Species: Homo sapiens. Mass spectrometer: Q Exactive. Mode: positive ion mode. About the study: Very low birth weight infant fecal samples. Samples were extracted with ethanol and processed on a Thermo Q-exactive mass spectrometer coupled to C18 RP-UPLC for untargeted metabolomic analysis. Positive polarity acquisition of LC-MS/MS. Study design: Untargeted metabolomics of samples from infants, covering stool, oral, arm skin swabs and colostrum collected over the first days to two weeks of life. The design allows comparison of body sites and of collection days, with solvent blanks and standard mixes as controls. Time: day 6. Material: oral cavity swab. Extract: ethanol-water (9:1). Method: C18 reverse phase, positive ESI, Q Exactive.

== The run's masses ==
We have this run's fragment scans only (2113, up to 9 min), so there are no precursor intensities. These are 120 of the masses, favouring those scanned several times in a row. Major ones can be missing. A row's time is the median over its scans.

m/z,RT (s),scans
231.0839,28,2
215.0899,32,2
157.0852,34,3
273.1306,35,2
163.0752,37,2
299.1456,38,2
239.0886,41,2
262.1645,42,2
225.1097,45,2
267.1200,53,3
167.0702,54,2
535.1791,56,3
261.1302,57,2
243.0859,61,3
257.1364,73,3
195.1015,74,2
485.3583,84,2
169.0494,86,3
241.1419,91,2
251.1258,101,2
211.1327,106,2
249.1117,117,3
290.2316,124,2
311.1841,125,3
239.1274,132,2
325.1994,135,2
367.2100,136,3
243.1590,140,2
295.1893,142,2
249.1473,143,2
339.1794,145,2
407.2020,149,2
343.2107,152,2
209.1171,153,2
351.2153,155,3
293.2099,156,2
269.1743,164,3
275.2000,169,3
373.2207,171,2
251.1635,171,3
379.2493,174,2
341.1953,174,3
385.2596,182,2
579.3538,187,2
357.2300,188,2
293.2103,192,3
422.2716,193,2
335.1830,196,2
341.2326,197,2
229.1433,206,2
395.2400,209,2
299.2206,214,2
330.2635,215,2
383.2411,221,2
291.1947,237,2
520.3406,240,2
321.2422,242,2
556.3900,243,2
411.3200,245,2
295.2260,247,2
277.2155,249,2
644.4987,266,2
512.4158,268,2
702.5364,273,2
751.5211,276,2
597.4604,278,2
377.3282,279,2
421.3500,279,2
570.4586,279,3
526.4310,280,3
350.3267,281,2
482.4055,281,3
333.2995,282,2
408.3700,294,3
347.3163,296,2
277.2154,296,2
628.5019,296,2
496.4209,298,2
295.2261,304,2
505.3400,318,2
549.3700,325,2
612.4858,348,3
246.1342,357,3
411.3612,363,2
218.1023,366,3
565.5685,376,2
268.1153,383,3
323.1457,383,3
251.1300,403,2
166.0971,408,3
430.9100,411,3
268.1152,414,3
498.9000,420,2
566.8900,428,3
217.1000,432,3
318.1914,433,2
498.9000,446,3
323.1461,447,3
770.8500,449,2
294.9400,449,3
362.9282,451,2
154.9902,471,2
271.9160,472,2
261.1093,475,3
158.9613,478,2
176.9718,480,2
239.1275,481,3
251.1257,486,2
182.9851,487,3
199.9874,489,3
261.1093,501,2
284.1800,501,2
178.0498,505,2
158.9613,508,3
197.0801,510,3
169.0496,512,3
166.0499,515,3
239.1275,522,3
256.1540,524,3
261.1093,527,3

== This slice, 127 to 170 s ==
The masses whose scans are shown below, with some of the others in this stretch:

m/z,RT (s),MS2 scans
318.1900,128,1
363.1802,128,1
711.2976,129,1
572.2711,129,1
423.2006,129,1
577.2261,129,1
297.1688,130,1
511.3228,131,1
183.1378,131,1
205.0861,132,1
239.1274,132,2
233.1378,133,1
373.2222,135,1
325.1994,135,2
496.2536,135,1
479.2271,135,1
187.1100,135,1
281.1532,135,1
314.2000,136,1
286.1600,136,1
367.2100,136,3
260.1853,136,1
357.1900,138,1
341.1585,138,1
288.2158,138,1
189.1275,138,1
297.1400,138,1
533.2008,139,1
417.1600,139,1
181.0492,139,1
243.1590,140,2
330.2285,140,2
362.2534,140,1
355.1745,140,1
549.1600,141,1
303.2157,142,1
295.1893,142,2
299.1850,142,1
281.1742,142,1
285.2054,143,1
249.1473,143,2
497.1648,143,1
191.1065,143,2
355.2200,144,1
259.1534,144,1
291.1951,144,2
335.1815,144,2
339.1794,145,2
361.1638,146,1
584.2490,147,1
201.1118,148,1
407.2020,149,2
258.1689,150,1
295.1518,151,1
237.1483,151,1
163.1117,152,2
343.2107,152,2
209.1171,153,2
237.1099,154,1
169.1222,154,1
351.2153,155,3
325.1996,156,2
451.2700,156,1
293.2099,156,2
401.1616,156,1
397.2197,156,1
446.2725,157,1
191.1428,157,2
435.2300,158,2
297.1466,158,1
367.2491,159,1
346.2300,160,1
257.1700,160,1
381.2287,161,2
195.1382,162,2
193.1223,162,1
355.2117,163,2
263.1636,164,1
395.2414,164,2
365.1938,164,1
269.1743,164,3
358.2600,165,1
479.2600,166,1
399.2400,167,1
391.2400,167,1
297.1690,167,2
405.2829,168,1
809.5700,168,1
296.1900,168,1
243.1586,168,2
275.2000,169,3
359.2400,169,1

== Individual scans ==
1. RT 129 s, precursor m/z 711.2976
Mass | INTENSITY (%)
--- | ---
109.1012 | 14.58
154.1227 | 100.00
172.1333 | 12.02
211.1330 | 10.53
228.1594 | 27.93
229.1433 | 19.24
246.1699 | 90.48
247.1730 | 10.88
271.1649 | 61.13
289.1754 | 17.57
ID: By mass alone: 109.1012 C8H13+.

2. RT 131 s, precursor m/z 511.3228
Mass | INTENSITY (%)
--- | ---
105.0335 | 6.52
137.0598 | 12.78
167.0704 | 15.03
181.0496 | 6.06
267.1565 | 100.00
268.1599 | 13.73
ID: Composition C26H48NaO8+; not identified further. (p = 0.98).
Fragment ions: 267.1565 C13H24NaO4+; 181.0496 C9H9O4+; 167.0704 C9H11O3+; 137.0598 C8H9O2+; 105.0335 C7H5O+

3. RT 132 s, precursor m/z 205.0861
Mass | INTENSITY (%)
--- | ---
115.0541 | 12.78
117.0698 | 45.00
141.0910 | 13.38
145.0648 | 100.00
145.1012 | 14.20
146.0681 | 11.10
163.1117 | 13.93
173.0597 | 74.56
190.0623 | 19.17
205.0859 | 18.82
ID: Composition C12H13O3+; not identified further. (p = 1.00).
Fragment ions: 205.0859 C12H13O3+ precursor; 190.0623 C11H10O3+•; 173.0597 C11H9O2+ (loss of CH4O); 145.0648 C10H9O+ (loss of C2H4O2); 117.0698 C9H9+ (loss of C3H4O3); 115.0541 C9H7+ (loss of C3H6O3)

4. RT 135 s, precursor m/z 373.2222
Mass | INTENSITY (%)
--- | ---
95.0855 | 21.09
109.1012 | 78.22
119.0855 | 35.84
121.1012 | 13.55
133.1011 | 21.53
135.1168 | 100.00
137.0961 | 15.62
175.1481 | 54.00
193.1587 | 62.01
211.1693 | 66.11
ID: C19H33O7+; most likely C19H32O7 as [M+H]+. No structure assigned. (p = 0.98). Likely class: Fatty Acyls.
Possible structures for C19H32O7 [M+H]+ (probability): CC1=CC(=O)CC(C)(C)C1CCC(C)OC1OC(CO)C(O)C(O)C1O, p=12%; none of these, p=88%
Fragment ions: 211.1693 C13H23O2+ (loss of C6H10O5); 193.1587 C13H21O+ (loss of C6H12O6); 175.1481 C13H19+ (loss of C6H14O7); 137.0961 C9H13O+; 135.1168 C10H15+; 119.0855 C9H11+; 109.1012 C8H13+; 95.0855 C7H11+

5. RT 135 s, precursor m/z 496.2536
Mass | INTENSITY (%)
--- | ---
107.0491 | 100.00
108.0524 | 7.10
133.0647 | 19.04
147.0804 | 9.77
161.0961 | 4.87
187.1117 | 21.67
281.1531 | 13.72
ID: [M+NH4]+ of C25H34O9; a weak lead is OCC1OC(OC(CCc2ccc(O)cc2)CC(O)CCc2ccc(O)cc2)C(O)C(O)C1O or something close to it. (p = 0.52).
Fragment ions: 187.1117 C13H15O+; 161.0961 C11H13O+; 147.0804 C10H11O+; 133.0647 C9H9O+; 107.0491 C7H7O+

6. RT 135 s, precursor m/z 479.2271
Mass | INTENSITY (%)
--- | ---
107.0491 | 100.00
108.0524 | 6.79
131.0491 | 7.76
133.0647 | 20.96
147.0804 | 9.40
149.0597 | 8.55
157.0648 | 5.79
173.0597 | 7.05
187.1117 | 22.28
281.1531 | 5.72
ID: Elutes with scan 5, and together they fit one molecule, C25H34O9, as [M+NH4]+ there and [M+H]+ here. [M+H]+ of C25H34O9; a weak lead is OCC1OC(OC(CCc2ccc(O)cc2)CC(O)CCc2ccc(O)cc2)C(O)C(O)C1O or something close to it. (p = 0.59).
Fragment ions: 281.1531 C19H21O2+ (loss of C6H14O7); 187.1117 C13H15O+; 173.0597 C11H9O2+; 157.0648 C11H9O+; 149.0597 C9H9O2+; 147.0804 C10H11O+; 133.0647 C9H9O+; 131.0491 C9H7O+; 107.0491 C7H7O+

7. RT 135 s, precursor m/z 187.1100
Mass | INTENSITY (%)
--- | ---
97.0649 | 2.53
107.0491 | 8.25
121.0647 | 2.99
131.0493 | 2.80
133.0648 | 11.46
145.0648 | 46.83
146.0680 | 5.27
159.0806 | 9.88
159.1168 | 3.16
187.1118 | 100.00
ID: C13H15O+; most likely C13H14O as [M+H]+. No structure assigned. (p = 0.86).
Fragment ions: 187.1118 C13H15O+ precursor; 159.1168 C12H15+ (loss of CO); 159.0806 C11H11O+ (loss of C2H4); 145.0648 C10H9O+ (loss of C3H6); 133.0648 C9H9O+ (loss of C4H6); 131.0493 C9H7O+ (loss of C4H8); 121.0647 C8H9O+ (loss of C5H6); 107.0491 C7H7O+ (loss of C6H8); 97.0649 C6H9O+ (loss of C7H6)

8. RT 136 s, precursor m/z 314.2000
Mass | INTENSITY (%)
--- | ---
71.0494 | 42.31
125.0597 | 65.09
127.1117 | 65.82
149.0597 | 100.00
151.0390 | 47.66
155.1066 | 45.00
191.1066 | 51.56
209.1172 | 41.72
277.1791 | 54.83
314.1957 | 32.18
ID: No confident match or formula.

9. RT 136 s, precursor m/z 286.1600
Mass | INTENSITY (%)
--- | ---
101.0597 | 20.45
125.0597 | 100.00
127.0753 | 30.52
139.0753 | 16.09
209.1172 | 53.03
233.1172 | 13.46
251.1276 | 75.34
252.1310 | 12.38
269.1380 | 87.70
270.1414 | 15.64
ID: Unassigned.

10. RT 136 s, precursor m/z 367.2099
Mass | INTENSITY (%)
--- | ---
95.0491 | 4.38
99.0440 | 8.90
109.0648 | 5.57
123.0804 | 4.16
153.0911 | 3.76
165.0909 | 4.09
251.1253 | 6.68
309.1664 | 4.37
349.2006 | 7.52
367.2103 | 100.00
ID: Tentative composition C18H32NaO6+. (p = 0.77).
Fragment ions: 367.2103 C18H32NaO6+ precursor; 349.2006 C18H30NaO5+ (loss of H2O); 309.1664 C15H26NaO5+ (loss of C3H6O); 251.1253 C12H20NaO4+ (loss of C6H12O2); 165.0909 C10H13O2+; 153.0911 C9H13O2+; 109.0648 C7H9O+; 99.0440 C5H7O2+; 95.0491 C6H7O+

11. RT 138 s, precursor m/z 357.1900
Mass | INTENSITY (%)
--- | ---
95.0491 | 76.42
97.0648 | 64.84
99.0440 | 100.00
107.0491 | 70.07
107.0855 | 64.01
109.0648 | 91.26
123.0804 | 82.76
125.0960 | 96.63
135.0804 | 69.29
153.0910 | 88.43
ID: Tentative composition C18H29O7+. (p = 0.65).
Fragment ions: 153.0910 C9H13O2+; 109.0648 C7H9O+; 107.0855 C8H11+; 107.0491 C7H7O+; 99.0440 C5H7O2+; 97.0648 C6H9O+; 95.0491 C6H7O+

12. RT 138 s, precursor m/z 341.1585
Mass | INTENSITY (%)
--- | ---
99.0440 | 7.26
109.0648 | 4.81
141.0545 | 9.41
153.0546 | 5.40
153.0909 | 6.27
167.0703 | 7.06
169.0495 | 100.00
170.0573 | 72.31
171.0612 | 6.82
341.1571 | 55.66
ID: Tentative composition C15H26NaO7+. This ion alone may not settle the call. (p = 0.53).
Fragment ions: 341.1571 C15H26NaO7+ precursor; 170.0573 C8H10O4+•; 169.0495 C8H9O4+; 167.0703 C9H11O3+; 153.0909 C9H13O2+ (loss of C6H13NaO5); 153.0546 C8H9O3+; 141.0545 C7H9O3+; 109.0648 C7H9O+; 99.0440 C5H7O2+

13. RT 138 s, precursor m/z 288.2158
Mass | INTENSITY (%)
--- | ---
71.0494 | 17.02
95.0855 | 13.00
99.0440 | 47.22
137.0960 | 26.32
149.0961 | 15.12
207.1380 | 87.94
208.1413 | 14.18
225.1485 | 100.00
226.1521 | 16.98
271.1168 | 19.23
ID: C15H30NO4+; most likely C15H26O4 as [M+NH4]+. No structure assigned. (p = 0.81).
Fragment ions: 225.1485 C13H21O3+; 207.1380 C13H19O2+; 137.0960 C9H13O+; 99.0440 C5H7O2+ (loss of C10H23NO2); 95.0855 C7H11+ (loss of C8H19NO4); 71.0494 C4H7O+

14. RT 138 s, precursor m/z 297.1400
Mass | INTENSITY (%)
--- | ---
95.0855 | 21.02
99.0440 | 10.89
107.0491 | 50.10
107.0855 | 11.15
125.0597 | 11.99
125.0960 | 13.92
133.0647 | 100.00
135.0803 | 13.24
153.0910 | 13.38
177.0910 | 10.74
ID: By mass alone: 107.0855 C8H11+, 95.0855 C7H11+.

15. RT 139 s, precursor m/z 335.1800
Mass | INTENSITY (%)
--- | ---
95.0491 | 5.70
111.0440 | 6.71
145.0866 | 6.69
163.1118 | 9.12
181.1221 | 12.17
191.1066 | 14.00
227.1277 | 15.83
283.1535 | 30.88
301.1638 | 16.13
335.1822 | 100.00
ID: Tentative composition C17H28NaO5+. This scan alone may not settle the call. (p = 0.70).
Fragment ions: 335.1822 C17H28NaO5+ precursor; 227.1277 C12H19O4+ (loss of C5H9NaO); 191.1066 C12H15O2+; 181.1221 C11H17O2+ (loss of C6H11NaO3); 163.1118 C11H15O+ (loss of C6H13NaO4); 145.0866 C7H13O3+ (loss of C10H15NaO2); 111.0440 C6H7O2+; 95.0491 C6H7O+

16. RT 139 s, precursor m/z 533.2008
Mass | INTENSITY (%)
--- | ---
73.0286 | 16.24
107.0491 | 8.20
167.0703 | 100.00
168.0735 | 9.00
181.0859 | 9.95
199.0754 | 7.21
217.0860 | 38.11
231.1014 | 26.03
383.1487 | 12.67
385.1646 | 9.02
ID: Composition C27H33O11+; not identified further. (p = 0.99).
Fragment ions: 385.1646 C22H25O6+ (loss of C5H8O5); 383.1487 C22H23O6+ (loss of C5H10O5); 231.1014 C14H15O3+; 217.0860 C13H13O3+; 199.0754 C13H11O2+; 181.0859 C10H13O3+; 167.0703 C9H11O3+; 107.0491 C7H7O+; 73.0286 C3H5O2+

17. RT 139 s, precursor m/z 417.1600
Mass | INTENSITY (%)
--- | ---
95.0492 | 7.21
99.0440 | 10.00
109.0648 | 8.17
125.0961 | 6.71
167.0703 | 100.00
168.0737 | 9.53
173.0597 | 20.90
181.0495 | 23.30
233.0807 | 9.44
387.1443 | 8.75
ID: Unassigned.

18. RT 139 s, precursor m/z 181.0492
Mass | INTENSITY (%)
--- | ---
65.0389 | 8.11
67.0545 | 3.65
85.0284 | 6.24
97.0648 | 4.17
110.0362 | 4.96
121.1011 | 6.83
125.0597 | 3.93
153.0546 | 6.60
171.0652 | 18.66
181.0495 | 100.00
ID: Tentatively Syringic acid, COc1cc(C(=O)O)cc(OC)c1O (C9H10O5, [M+H-H2O]+). (p = 0.56).
Possible structures for C9H10O5 [M+H-H2O]+ (probability): Syringic acid, COc1cc(C(=O)O)cc(OC)c1O, p=56%; 3-Hydroxy-4,5-dimethoxybenzoic acid, COc1cc(C(=O)O)cc(O)c1OC, p=5%; none of these, p=39%
Fragment ions: 181.0495 C9H9O4+ precursor; 153.0546 C8H9O3+ (loss of CO); 125.0597 C7H9O2+ (loss of C2O2); 110.0362 C6H6O2+•; 97.0648 C6H9O+ (loss of C3O3); 85.0284 C4H5O2+ (loss of C5H4O2); 67.0545 C5H7+ (loss of C4H2O4); 65.0389 C5H5+ (loss of C4H4O4)

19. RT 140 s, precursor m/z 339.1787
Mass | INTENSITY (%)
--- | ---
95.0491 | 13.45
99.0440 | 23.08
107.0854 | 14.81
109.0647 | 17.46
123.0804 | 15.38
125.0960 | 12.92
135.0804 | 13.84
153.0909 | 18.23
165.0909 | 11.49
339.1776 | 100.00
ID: Composition C18H27O6+; not identified further. This scan alone may not settle the call. (p = 0.92).
Fragment ions: 339.1776 C18H27O6+ precursor; 165.0909 C10H13O2+ (loss of C8H14O4); 153.0909 C9H13O2+ (loss of C9H14O4); 109.0647 C7H9O+; 107.0854 C8H11+; 99.0440 C5H7O2+; 95.0491 C6H7O+

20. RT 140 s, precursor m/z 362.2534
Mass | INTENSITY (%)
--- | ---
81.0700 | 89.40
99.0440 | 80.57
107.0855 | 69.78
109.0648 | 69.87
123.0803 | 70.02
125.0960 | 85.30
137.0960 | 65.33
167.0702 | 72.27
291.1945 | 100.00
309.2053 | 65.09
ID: C18H36NO6+; most likely C18H32O6 as [M+NH4]+. No structure assigned. This scan alone may not settle the call. (p = 0.93).
Possible structures for C18H32O6 [M+NH4]+ (probability): delta14-10-PhytoF, CCC(O)C=CC1OC(C(O)CCCCCCCC(=O)O)CC1O, p=5%; delta14-9-PhytoF, CCC(O)C=CC(O)C1CC(O)C(CCCCCCCC(=O)O)O1, p=5%; FA 18:2+4O, CCC(O)C1CC(O)C(C=CC(O)CCCCCCCC(=O)O)O1, p=3%; none of these, p=87%
Fragment ions: 309.2053 C18H29O4+ (loss of 2 H2O + NH3); 291.1945 C18H27O3+; 167.0702 C9H11O3+; 137.0960 C9H13O+; 109.0648 C7H9O+; 107.0855 C8H11+; 99.0440 C5H7O2+; 81.0700 C6H9+

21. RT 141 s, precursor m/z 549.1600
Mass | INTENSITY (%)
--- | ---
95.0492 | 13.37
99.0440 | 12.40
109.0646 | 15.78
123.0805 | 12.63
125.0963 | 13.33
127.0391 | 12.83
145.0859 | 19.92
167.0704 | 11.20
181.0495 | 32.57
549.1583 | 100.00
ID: C24H30NaO13+; most likely C24H30O13 as [M+Na]+. No structure assigned. This scan alone may not settle the call. (p = 0.92).
Possible structures for C24H30O13 [M+Na]+ (probability): COc1cc(C(=O)OCC2OC(Oc3c(OC)cc(CO)cc3OC)C(O)C(O)C2O)cc(OC)c1O (in silico), p=7%; COc1cc(C(=O)OCC2OC(Oc3cc(OC)c(OC)c(OC)c3)C(O)C(O)C2O)cc(OC)c1O, p=5%; COc1cc(OC)c(OC2OC(COC(=O)c3cc(OC)c(O)c(OC)c3)C(O)C(O)C2O)c(OC)c1 (in silico), p=3%; none of these, p=85%
Fragment ions: 549.1583 C24H30NaO13+ precursor; 181.0495 C9H9O4+; 167.0704 C9H11O3+; 145.0859 C7H13O3+; 127.0391 C6H7O3+; 109.0646 C7H9O+; 99.0440 C5H7O2+; 95.0492 C6H7O+

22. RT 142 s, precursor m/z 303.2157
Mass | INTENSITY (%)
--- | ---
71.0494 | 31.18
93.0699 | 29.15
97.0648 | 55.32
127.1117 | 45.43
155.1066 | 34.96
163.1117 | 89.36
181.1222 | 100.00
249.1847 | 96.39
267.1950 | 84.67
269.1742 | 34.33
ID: C16H31O5+; most likely C16H30O5 as [M+H]+. No structure assigned. (p = 0.95).
Fragment ions: 269.1742 C15H25O4+; 267.1950 C16H27O3+ (loss of 2 H2O); 249.1847 C16H25O2+ (loss of 3 H2O); 163.1117 C11H15O+; 155.1066 C9H15O2+ (loss of C7H16O3); 127.1117 C8H15O+ (loss of C8H16O4); 97.0648 C6H9O+; 93.0699 C7H9+; 71.0494 C4H7O+

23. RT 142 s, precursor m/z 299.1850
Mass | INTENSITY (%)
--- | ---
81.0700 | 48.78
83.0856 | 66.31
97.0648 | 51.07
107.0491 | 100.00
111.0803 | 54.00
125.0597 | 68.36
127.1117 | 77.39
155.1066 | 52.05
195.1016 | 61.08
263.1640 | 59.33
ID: C16H27O5+; most likely C16H26O5 as [M+H]+. No structure assigned. (p = 0.72).
Possible structures for C16H26O5 [M+H]+ (probability): COC1C(=O)CCC(C)(O)C1(O)C1(C)OC1CC=C(C)C, p=19%; COC1C(O)CCC2(CO2)C1(O)C1(C)OC1CC=C(C)C, p=5%; CC1CCC2C(C)C(CO)OC3OC4(C)CCC1C32OO4, p=3%; none of these, p=73%
Fragment ions: 263.1640 C16H23O3+ (loss of 2 H2O); 195.1016 C11H15O3+ (loss of C5H12O2); 155.1066 C9H15O2+ (loss of C7H12O3); 127.1117 C8H15O+ (loss of C8H12O4); 125.0597 C7H9O2+ (loss of C9H18O3); 111.0803 C7H11O+ (loss of C9H16O4); 107.0491 C7H7O+ (loss of C9H20O4); 97.0648 C6H9O+; 83.0856 C6H11+; 81.0700 C6H9+

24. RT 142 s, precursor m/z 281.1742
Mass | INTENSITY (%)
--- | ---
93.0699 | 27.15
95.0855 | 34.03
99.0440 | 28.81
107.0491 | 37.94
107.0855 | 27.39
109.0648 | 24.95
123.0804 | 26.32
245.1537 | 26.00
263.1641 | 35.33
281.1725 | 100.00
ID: Comes out with scan 23, and together they fit one molecule, C16H26O5, as [M+H]+ there and [M+H-H2O]+ here. So this ion is probably C16H25O4+.
Fragment ions: 281.1725 C16H25O4+ precursor; 263.1641 C16H23O3+ (loss of H2O); 245.1537 C16H21O2+ (loss of 2 H2O); 109.0648 C7H9O+ (loss of C9H16O3); 107.0855 C8H11+ (loss of C8H14O4); 107.0491 C7H7O+ (loss of C9H18O3); 99.0440 C5H7O2+ (loss of C11H18O2); 95.0855 C7H11+ (loss of C9H14O4); 93.0699 C7H9+ (loss of C9H16O4)

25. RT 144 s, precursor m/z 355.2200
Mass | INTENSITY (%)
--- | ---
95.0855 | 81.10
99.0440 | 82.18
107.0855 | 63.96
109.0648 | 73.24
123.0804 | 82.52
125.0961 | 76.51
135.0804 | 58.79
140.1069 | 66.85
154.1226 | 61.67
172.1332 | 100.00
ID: Tentative composition C18H31N2O5+. This scan alone may not settle the call. (p = 0.63).
Fragment ions: 172.1332 C9H18NO2+ (loss of C9H13NO3); 154.1226 C9H16NO+; 140.1069 C8H14NO+; 109.0648 C7H9O+; 107.0855 C8H11+; 99.0440 C5H7O2+; 95.0855 C7H11+

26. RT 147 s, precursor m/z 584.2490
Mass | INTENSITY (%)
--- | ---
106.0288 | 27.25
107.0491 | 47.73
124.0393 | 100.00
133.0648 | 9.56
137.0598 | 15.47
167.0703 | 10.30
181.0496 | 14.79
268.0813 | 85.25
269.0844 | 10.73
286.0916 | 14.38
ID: C31H38NO10+; most likely C31H37NO10 as [M+H]+. No structure assigned. (p = 0.94).
Possible structures for C31H37NO10 [M+H]+ (probability): O=C(OCC1OC(OC(CCc2ccc(O)cc2)CC(O)CCc2ccc(O)cc2)C(O)C(O)C1O)c1cccnc1 (in silico), p=20%; none of these, p=80%
Fragment ions: 286.0916 C12H16NO7+; 268.0813 C12H14NO6+; 181.0496 C9H9O4+; 167.0703 C9H11O3+; 137.0598 C8H9O2+; 133.0648 C9H9O+; 124.0393 C6H6NO2+; 107.0491 C7H7O+; 106.0288 C6H4NO+

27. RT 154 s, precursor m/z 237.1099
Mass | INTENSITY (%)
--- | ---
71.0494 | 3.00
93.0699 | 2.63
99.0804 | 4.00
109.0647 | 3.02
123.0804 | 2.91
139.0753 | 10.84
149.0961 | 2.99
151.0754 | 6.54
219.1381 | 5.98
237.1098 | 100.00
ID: Composition C11H18NaO4+; not identified further. This ion alone may not settle the call. (p = 0.96).
Fragment ions: 237.1098 C11H18NaO4+ precursor; 151.0754 C9H11O2+; 139.0753 C8H11O2+ (loss of C3H7NaO2); 109.0647 C7H9O+ (loss of C4H9NaO3); 99.0804 C6H11O+ (loss of C5H7NaO3); 93.0699 C7H9+ (loss of C4H9NaO4); 71.0494 C4H7O+ (loss of C7H11NaO3)

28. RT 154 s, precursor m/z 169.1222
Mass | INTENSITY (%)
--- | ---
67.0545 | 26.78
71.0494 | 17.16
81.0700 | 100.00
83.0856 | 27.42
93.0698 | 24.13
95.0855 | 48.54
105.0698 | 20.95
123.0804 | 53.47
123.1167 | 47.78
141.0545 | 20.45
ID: Composition C10H17O2+; not identified further. (p = 1.00).
Fragment ions: 123.1167 C9H15+ (loss of CH2O2); 105.0698 C8H9+; 95.0855 C7H11+ (loss of C3H6O2); 93.0698 C7H9+ (loss of C3H8O2); 83.0856 C6H11+ (loss of C4H6O2); 81.0700 C6H9+ (loss of C4H8O2); 71.0494 C4H7O+ (loss of C6H10O); 67.0545 C5H7+ (loss of C5H10O2)

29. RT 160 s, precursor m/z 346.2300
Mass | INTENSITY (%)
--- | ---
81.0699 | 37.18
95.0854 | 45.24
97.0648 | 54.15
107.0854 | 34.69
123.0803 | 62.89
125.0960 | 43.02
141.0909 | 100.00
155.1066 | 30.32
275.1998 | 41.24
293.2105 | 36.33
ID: By mass alone: 107.0854 C8H11+, 95.0854 C7H11+, 81.0699 C6H9+.

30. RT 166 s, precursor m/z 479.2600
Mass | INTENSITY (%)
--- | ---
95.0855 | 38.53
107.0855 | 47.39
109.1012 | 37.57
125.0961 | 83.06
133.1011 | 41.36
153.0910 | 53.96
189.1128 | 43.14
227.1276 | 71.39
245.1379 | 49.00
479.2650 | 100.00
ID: Tentatively the lipid FA 12:2;O2 (C12H20O4, [2M+Na]+). This ion alone may not settle the call. (p = 0.52).
Fragment ions: 479.2650 C24H40NaO8+ precursor; 245.1379 C12H21O5+; 227.1276 C12H19O4+; 189.1128 C9H17O4+; 153.0910 C9H13O2+; 109.1012 C8H13+; 107.0855 C8H11+; 95.0855 C7H11+

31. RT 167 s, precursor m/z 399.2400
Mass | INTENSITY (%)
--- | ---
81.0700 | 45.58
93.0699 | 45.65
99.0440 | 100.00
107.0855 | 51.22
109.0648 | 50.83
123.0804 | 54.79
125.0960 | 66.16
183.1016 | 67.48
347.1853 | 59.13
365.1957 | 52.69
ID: Tentative composition C21H35O7+. This scan alone may not settle the call. (p = 0.68).
Fragment ions: 365.1957 C20H29O6+; 347.1853 C20H27O5+; 183.1016 C10H15O3+; 109.0648 C7H9O+; 107.0855 C8H11+; 99.0440 C5H7O2+; 93.0699 C7H9+; 81.0700 C6H9+

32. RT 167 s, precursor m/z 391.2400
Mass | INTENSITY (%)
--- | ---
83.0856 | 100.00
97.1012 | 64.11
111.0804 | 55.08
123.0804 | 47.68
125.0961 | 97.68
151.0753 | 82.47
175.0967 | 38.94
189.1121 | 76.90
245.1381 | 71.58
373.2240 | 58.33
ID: By mass alone: 97.1012 C7H13+, 83.0856 C6H11+.

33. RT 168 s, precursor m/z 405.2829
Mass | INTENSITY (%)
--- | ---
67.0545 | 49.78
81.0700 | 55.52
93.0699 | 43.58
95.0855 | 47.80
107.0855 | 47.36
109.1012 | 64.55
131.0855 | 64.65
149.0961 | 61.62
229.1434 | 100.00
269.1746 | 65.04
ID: C21H41O7+; most likely C21H40O7 as [M+H]+. No structure assigned. (p = 0.80).
Fragment ions: 229.1434 C12H21O4+ (loss of C9H20O3); 131.0855 C10H11+; 109.1012 C8H13+; 107.0855 C8H11+; 95.0855 C7H11+; 93.0699 C7H9+; 81.0700 C6H9+; 67.0545 C5H7+

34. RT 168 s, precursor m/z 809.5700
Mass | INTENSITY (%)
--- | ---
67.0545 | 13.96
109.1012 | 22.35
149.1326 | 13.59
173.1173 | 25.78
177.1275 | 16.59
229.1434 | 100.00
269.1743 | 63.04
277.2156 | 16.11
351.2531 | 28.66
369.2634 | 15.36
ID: By mass alone: 149.1326 C11H17+, 109.1012 C8H13+, 67.0545 C5H7+.

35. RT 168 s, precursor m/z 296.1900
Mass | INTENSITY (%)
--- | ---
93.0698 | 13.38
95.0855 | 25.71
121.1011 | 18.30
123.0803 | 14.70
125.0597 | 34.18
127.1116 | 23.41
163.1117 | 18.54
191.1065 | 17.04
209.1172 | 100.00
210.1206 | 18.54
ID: By mass alone: 95.0855 C7H11+, 93.0698 C7H9+.

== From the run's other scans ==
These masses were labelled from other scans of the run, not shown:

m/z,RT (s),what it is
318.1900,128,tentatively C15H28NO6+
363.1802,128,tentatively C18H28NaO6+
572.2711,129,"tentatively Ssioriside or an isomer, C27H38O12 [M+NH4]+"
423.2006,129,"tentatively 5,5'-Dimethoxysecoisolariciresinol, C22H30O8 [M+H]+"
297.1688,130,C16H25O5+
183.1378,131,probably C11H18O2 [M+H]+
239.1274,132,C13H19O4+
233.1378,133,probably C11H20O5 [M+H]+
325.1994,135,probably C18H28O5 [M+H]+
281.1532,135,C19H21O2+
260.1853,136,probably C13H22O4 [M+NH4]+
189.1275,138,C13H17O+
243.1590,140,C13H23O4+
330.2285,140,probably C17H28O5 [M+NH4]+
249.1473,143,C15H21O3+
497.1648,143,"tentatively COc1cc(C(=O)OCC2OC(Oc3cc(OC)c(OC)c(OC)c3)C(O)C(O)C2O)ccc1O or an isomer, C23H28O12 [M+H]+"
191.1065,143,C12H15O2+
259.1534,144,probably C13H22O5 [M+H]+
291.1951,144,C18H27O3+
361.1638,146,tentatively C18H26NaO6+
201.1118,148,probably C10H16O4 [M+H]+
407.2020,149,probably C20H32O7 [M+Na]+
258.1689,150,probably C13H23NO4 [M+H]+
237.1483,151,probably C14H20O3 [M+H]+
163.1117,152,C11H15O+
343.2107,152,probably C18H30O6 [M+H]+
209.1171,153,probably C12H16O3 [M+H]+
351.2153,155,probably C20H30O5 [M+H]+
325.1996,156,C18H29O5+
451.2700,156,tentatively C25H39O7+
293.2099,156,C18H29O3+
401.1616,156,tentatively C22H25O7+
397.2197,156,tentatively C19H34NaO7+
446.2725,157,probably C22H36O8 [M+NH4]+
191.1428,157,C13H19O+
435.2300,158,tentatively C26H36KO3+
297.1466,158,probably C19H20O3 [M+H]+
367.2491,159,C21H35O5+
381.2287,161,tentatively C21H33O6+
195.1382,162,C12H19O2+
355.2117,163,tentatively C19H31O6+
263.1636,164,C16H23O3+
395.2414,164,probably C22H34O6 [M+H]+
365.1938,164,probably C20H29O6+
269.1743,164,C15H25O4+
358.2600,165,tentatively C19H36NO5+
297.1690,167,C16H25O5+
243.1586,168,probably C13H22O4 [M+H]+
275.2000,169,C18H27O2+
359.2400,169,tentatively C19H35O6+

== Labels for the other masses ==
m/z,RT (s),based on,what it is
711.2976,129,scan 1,no label
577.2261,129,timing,probably [M+Na]+ of the molecule that gives 572.2711 (tentatively Ssioriside or an isomer)
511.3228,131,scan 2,C26H48NaO8+
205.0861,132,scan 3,C12H13O3+
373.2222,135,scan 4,probably C19H32O7 [M+H]+
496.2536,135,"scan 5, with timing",probably [M+NH4]+ of the molecule that gives 479.2271 (C25H34O9)
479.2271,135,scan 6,"tentatively OCC1OC(OC(CCc2ccc(O)cc2)CC(O)CCc2ccc(O)cc2)C(O)C(O)C1O or an isomer, C25H34O9 [M+H]+"
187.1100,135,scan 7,probably C13H14O [M+H]+
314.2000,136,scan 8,no label
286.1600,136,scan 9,no label
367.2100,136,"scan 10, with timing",probably [M+Na]+ of the molecule that gives 362.2534 (C18H32O6)
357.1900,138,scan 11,tentatively C18H29O7+
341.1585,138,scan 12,tentatively C15H26NaO7+
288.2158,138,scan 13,probably C15H26O4 [M+NH4]+
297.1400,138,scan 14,no label
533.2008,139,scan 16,C27H33O11+
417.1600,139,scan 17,no label
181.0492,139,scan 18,"tentatively Syringic acid, C9H10O5 [M+H-H2O]+"
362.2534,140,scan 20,probably C18H32O6 [M+NH4]+
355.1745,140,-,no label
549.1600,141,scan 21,probably C24H30O13 [M+Na]+
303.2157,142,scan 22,probably C16H30O5 [M+H]+
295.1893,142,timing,probably [M+H-H2O]+ of the molecule that gives 330.2285 (C17H28O5)
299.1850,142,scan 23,probably C16H26O5 [M+H]+
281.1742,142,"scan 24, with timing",probably [M+H-H2O]+ of the molecule that gives 299.1850 (C16H26O5)
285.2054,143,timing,probably [M+H-H2O]+ of the molecule that gives 303.2157 (C16H30O5)
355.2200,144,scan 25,tentatively C18H31N2O5+
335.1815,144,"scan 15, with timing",probably [M+Na]+ of the molecule that gives 330.2285 (C17H28O5)
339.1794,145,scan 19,probably C18H27O6+
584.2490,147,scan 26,probably C31H37NO10 [M+H]+
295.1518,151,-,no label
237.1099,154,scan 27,probably C11H18NaO4+
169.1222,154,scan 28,C10H17O2+
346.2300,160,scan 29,no label
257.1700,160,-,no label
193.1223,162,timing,probably [M+H-2H2O]+ of the molecule that gives 479.2600 (tentatively FA 12:2;O2)
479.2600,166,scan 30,"tentatively FA 12:2;O2, C12H20O4 [2M+Na]+"
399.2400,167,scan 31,tentatively C21H35O7+
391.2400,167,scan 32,no label
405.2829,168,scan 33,probably C21H40O7 [M+H]+
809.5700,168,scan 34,no label
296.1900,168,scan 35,no label

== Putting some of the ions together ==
- At 129 s, 2 masses probably come from one molecule, tentatively Ssioriside or an isomer (C27H38O12): 572.2711 [M+NH4]+ and 577.2261 [M+Na]+.
- At 135 s, 2 masses probably come from one molecule, tentatively OCC1OC(OC(CCc2ccc(O)cc2)CC(O)CCc2ccc(O)cc2)C(O)C(O)C1O or an isomer (C25H34O9): 479.2271 [M+H]+ and 496.2536 [M+NH4]+.
- At 140 s, 3 masses probably come from one molecule, C17H28O5: 330.2285 [M+NH4]+, 335.1815 [M+Na]+ and 295.1893 [M+H-H2O]+.
- At 140 s, 2 masses probably come from one molecule, C18H32O6: 362.2534 [M+NH4]+ and 367.2100 [M+Na]+.
- At 142 s, 2 masses probably come from one molecule, C16H30O5: 303.2157 [M+H]+ and 285.2054 [M+H-H2O]+.
- At 142 s, 2 masses probably come from one molecule, C16H26O5: 299.1850 [M+H]+ and 281.1742 [M+H-H2O]+.
- At 166 s, 2 masses probably come from one molecule, tentatively FA 12:2;O2 (C12H20O4): 479.2600 [2M+Na]+ and 193.1223 [M+H-2H2O]+.